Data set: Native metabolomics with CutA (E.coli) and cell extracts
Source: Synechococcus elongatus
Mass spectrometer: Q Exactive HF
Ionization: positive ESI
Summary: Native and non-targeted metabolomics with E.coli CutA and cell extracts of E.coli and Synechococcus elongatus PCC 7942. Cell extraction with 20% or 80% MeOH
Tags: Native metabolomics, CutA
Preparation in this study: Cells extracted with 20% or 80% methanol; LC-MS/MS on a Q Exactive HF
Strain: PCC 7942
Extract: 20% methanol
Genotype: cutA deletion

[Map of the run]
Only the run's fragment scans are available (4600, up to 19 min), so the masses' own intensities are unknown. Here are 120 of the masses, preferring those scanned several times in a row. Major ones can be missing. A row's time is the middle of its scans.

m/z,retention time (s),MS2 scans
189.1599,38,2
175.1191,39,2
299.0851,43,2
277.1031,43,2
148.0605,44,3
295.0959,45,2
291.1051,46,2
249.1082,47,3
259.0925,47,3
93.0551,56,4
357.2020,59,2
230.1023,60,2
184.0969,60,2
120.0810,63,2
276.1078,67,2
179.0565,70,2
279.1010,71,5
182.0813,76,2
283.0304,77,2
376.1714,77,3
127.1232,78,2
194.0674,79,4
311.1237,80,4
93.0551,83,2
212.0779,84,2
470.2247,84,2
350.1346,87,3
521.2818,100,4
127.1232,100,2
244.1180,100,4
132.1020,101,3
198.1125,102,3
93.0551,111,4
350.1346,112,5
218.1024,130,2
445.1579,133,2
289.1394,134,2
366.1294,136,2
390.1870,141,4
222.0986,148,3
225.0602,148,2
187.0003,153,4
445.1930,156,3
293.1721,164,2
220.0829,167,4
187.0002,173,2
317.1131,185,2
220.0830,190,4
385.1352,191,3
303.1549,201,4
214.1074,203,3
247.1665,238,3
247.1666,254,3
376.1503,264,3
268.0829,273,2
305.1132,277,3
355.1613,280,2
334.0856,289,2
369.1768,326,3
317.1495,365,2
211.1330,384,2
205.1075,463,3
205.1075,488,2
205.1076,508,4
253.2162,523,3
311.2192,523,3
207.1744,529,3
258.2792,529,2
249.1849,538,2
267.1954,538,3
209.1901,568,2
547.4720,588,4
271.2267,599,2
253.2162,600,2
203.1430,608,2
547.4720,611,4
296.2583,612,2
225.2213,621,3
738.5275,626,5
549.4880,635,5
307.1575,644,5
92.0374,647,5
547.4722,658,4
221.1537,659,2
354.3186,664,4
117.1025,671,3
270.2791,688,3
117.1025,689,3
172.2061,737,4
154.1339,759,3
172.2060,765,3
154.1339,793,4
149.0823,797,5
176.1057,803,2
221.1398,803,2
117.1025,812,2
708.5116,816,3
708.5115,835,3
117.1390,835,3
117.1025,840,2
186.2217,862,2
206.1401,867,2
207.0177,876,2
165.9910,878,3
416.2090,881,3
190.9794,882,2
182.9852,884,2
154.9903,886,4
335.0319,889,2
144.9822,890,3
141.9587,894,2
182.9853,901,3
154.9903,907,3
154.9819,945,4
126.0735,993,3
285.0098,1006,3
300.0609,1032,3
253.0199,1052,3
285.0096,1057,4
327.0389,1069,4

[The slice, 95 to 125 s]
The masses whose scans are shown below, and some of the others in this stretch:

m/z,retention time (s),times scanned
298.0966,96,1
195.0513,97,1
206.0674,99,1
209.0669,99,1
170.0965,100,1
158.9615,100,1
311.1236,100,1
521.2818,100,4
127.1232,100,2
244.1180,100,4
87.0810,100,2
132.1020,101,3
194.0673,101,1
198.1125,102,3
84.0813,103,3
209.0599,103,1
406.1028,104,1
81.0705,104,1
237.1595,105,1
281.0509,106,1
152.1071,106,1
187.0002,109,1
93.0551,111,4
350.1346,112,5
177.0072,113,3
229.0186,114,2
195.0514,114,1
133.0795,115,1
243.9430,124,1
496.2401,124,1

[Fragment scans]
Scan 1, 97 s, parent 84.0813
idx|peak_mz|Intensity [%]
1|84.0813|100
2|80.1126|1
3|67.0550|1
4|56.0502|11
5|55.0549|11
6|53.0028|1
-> Best ion formula, uncertain: C5H10N+. (p = 0.88).
Annotated peaks: 55.0549 C4H7+ (CH3N lost) | 56.0502 C3H6N+ (C2H4 lost) | 67.0550 C5H7+ (NH3 lost) | 84.0813 C5H10N+ precursor
Ranked candidates for C5H9N [M+H]+: 2-methyl-1-azabicyclo[1.1.1]pentane, CC1C2CN1C2, p=0.10 | 1,2,3,6-Tetrahydropyridine, C1=CCNCC1, p=0.07 | 2-Methylbutyronitrile, CCC(C)C#N, p=0.05 | something else, p=0.78

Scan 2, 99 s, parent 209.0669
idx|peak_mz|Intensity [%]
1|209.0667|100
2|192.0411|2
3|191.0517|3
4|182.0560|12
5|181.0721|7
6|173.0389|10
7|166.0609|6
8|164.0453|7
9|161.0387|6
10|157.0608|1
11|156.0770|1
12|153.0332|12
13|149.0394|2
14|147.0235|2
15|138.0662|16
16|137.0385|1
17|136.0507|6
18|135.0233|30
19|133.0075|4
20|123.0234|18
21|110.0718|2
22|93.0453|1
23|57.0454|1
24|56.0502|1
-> Likely formula C8H8N4O3 ([M+H]+, ion C8H9N4O3+).

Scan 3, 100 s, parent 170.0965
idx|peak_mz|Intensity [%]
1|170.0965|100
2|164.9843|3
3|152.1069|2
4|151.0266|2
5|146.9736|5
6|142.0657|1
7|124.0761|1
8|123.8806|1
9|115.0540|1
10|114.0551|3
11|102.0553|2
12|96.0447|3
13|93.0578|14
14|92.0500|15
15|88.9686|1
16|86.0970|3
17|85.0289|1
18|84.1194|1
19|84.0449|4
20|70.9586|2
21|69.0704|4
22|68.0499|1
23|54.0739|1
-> The ion is C12H12N+.

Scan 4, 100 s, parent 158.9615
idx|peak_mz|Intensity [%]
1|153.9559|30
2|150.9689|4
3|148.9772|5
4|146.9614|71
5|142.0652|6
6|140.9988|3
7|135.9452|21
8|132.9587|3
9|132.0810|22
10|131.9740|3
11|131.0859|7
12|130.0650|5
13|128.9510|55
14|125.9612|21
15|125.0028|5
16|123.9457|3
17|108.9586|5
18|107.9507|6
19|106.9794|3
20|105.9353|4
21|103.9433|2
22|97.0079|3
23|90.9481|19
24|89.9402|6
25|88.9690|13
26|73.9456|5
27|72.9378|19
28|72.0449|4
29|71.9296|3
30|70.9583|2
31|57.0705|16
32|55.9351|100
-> Reads as salt cluster ion. (p = 0.80)

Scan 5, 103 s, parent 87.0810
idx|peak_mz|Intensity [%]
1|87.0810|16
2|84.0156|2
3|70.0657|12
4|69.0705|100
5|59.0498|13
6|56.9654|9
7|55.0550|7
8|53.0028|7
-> Mass differences fit H2O to 69.0705, C2H4 to 59.0498. No formula scored well. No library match.

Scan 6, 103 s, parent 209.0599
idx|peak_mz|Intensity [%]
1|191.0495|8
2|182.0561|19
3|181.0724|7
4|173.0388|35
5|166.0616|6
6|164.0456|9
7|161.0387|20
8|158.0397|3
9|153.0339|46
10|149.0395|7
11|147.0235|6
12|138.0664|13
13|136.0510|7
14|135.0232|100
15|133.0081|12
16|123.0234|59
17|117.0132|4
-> Mass differences fit 2 H2O to 173.0388. Tentative formulas, best first: C14H9O2+, score 0.95. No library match.

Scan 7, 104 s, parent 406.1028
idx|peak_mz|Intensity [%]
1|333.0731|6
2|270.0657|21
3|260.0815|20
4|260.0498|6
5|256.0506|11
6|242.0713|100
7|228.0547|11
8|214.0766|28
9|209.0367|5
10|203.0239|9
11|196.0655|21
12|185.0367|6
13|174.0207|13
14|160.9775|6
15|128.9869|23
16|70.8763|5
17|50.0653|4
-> No formula scored well. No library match.

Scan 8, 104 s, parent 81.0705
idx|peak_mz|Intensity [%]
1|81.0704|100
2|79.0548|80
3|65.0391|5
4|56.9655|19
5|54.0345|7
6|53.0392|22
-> Mass differences fit C2H4 to 53.0392. By mass alone: 79.0548 C6H7+, 65.0391 C5H5+. No formula scored well. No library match.

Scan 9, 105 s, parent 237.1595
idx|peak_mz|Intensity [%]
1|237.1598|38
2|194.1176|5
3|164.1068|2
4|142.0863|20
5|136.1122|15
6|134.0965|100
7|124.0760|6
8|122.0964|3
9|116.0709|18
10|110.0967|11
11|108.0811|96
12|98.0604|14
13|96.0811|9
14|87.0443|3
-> Best ion formula, uncertain: C13H21N2O2+. (p = 0.85).
Annotated peaks: 96.0811 C6H10N+ | 98.0604 C5H8NO+ | 108.0811 C7H10N+ | 110.0967 C7H12N+ | 116.0709 C5H10NO2+ | 124.0760 C7H10NO+ | 134.0965 C9H12N+ | 136.1122 C9H14N+ | 142.0863 C7H12NO2+ (C6H9N lost) | 194.1176 C11H16NO2+ (C2H5N lost) | 237.1598 C13H21N2O2+ precursor

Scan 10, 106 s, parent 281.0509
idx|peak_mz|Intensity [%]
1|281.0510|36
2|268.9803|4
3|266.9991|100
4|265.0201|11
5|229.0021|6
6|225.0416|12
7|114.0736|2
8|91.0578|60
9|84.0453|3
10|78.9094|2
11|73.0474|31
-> Reads as siloxane background ion. (p = 0.95)

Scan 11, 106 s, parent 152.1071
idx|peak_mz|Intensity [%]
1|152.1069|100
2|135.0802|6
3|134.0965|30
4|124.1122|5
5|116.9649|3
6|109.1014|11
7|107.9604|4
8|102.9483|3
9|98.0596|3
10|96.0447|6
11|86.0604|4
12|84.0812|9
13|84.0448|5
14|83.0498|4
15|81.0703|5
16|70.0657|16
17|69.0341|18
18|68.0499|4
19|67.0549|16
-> The ion is C9H14NO+. (p = 0.99).
Annotated peaks: 67.0549 C5H7+ (C4H7NO lost) | 68.0499 C4H6N+ (C5H8O lost) | 69.0341 C4H5O+ (C5H9N lost) | 70.0657 C4H8N+ (C5H6O lost) | 81.0703 C6H9+ (C3H5NO lost) | 83.0498 C5H7O+ (C4H7N lost) | 84.0448 C4H6NO+ (C5H8 lost) | 84.0812 C5H10N+ (C4H4O lost) | 86.0604 C4H8NO+ (C5H6 lost) | 96.0447 C5H6NO+ (C4H8 lost) | 98.0596 C5H8NO+ (C4H6 lost) | 109.1014 C8H13+ (HNCO lost) | 124.1122 C8H14N+ (CO lost) | 134.0965 C9H12N+ (H2O lost) | 135.0802 C9H11O+ (NH3 lost) | 152.1069 C9H14NO+ precursor

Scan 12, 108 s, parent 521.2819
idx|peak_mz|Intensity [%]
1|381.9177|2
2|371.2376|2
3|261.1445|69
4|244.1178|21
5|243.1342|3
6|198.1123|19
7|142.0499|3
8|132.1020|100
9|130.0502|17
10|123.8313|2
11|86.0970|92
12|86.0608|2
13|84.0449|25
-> The ion is C22H41N4O10+. (p = 0.99). Class: Carboxylic acids and derivatives.
Annotated peaks: 84.0449 C4H6NO+ | 86.0970 C5H12N+ | 130.0502 C5H8NO3+ | 132.1020 C6H14NO2+ | 198.1123 C10H16NO3+ | 244.1178 C11H18NO5+ | 261.1445 C11H21N2O5+

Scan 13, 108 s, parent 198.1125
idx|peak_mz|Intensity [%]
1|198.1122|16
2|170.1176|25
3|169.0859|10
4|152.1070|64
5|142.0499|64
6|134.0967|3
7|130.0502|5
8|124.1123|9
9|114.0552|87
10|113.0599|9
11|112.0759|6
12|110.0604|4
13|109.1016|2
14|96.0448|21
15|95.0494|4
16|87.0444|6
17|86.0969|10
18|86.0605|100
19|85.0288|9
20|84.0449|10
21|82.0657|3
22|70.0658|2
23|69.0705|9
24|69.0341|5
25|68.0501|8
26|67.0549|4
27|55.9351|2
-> The ion is C10H16NO3+. (p = 0.99).
Annotated peaks: 67.0549 C5H7+ | 68.0501 C4H6N+ | 69.0341 C4H5O+ | 69.0705 C5H9+ | 84.0449 C4H6NO+ | 85.0288 C4H5O2+ | 86.0605 C4H8NO+ | 86.0969 C5H12N+ | 87.0444 C4H7O2+ | 95.0494 C6H7O+ | 96.0448 C5H6NO+ | 110.0604 C6H8NO+ (C4H8O2 lost) | 112.0759 C6H10NO+ (C4H6O2 lost) | 113.0599 C6H9O2+ (C4H7NO lost) | 114.0552 C5H8NO2+ (C5H8O lost) | 124.1123 C8H14N+ (C2H2O3 lost) | 130.0502 C5H8NO3+ (C5H8 lost) | 142.0499 C6H8NO3+ (C4H8 lost) | 152.1070 C9H14NO+ (CH2O2 lost) | 169.0859 C9H13O3+ (CH3N lost) | 170.1176 C9H16NO2+ (CO lost) | 198.1122 C10H16NO3+ precursor

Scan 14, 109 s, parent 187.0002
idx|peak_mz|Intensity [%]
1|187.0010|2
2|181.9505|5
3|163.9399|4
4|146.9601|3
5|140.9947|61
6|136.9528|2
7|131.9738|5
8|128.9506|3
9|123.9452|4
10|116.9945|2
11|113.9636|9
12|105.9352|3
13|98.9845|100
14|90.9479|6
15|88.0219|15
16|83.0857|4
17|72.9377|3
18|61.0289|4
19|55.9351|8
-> [M+H]+ of C3H7O7P, probably 3-phosphoglyceric acid, O=C(O)C(O)COP(=O)(O)O. (p = 0.74). Class: Organooxygen compounds.
Annotated peaks: 98.9845 H4O4P+ (C3H4O3 lost) | 140.9947 C2H6O5P+ (CH2O2 lost) | 187.0010 C3H8O7P+ precursor
Ranked candidates for C3H7O7P [M+H]+: 3-phosphoglyceric acid, O=C(O)C(O)COP(=O)(O)O, p=0.74 | 2-phosphoglyceric acid, O=C(O)C(CO)OP(=O)(O)O, p=0.07 | something else, p=0.19

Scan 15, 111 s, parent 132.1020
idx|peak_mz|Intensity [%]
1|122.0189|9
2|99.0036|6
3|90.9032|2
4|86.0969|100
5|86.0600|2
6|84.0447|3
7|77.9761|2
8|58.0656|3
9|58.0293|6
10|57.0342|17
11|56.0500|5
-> Tentatively Leucine, CC(C)CC(N)C(=O)O or a related isomer (C6H13NO2, [M+H]+). (p = 0.59).
Annotated peaks: 56.0500 C3H6N+ (C3H8O2 lost) | 57.0342 C3H5O+ (C3H9NO lost) | 58.0293 C2H4NO+ (C4H10O lost) | 86.0969 C5H12N+ (CH2O2 lost)

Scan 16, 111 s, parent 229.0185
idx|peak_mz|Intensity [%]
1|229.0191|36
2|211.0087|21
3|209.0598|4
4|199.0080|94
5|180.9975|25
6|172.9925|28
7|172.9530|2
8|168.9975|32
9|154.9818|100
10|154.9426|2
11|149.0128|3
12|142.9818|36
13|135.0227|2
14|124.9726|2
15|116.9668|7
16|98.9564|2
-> Mass differences fit H2O to 211.0087, CH2O to 199.0080, C2H4O2 to 168.9975. No formula scored well. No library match.

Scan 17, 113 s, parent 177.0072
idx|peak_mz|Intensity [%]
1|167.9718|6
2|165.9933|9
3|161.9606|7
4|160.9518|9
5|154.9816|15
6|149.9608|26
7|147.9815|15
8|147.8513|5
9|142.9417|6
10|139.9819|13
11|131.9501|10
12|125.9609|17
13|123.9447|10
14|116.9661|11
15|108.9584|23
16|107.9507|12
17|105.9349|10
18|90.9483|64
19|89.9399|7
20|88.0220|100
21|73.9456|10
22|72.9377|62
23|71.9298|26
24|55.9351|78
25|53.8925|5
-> Reads as inorganic or metal-containing ion. (p = 0.80)

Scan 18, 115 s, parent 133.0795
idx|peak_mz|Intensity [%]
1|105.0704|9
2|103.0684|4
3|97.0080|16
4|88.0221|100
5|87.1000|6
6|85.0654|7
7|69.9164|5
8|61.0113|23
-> Tentatively Tetramethylthiourea, CN(C)C(=S)N(C)C (C5H12N2S, [M+H]+). (p = 0.50).
Annotated peaks: 61.0113 C2H5S+ (C3H8N2 lost) | 88.0221 C3H6NS+ (C2H7N lost)
Ranked candidates for C5H12N2S [M+H]+: Tetramethylthiourea, CN(C)C(=S)N(C)C, p=0.50 | something else, p=0.50

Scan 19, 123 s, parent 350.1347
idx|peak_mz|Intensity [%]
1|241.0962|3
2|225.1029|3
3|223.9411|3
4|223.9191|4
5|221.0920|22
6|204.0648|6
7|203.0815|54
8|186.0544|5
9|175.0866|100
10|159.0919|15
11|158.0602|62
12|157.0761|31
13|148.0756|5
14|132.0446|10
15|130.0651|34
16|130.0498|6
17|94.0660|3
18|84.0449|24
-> Likely formula C16H19N3O6 ([M+H]+, ion C16H20N3O6+). (p = 0.98). Class: Carboxylic acids and derivatives.
Annotated peaks: 84.0449 C4H6NO+ | 130.0498 C5H8NO3+ | 130.0651 C9H8N+ | 132.0446 C8H6NO+ | 148.0756 C9H10NO+ | 157.0761 C10H9N2+ | 158.0602 C10H8NO+ | 159.0919 C10H11N2+ | 175.0866 C10H11N2O+ | 186.0544 C11H8NO2+ | 203.0815 C11H11N2O2+ | 221.0920 C11H13N2O3+
Ranked candidates for C16H19N3O6 [M+H]+: NC(CCC(=O)NC(CC1C(=O)Nc2ccccc21)C(=O)O)C(=O)O (in silico), p=0.14 | something else, p=0.86

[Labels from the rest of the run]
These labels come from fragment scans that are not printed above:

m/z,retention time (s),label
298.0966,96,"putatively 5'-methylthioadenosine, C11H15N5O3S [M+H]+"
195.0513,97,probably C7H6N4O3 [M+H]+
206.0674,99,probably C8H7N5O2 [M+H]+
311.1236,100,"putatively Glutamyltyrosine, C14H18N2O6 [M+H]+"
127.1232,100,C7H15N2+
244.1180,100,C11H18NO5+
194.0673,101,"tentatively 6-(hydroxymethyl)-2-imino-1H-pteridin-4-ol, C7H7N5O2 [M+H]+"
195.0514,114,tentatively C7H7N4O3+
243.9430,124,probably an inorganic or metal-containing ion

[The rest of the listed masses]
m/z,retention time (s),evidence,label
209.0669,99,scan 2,probably C8H8N4O3 [M+H]+
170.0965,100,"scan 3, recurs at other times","probably C12H12N+ (perhaps background, or a peak's tail)"
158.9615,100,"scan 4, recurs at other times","probably a salt cluster ion (perhaps background, or a peak's tail)"
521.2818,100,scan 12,C22H41N4O10+
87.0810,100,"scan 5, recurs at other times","not assigned (perhaps background, or a peak's tail)"
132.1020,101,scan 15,"tentatively Leucine or an isomer, C6H13NO2 [M+H]+"
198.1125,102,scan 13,C10H16NO3+
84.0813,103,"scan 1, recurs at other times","tentatively C5H10N+ (perhaps background, or a peak's tail)"
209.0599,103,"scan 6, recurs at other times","not assigned (perhaps background, or a peak's tail)"
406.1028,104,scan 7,not assigned
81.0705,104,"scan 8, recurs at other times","not assigned (perhaps background, or a peak's tail)"
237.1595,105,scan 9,tentatively C13H21N2O2+
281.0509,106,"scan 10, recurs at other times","probably a siloxane background ion (perhaps background, or a peak's tail)"
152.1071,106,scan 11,C9H14NO+
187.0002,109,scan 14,"likely 3-phosphoglyceric acid, C3H7O7P [M+H]+"
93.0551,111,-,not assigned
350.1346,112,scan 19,probably C16H19N3O6 [M+H]+
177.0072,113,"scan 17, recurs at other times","probably an inorganic or metal-containing ion (perhaps background, or a peak's tail)"
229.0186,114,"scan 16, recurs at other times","not assigned (perhaps background, or a peak's tail)"
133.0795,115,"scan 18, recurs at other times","tentatively Tetramethylthiourea, C5H12N2S [M+H]+, usually a lab contaminant (perhaps background, or a peak's tail)"
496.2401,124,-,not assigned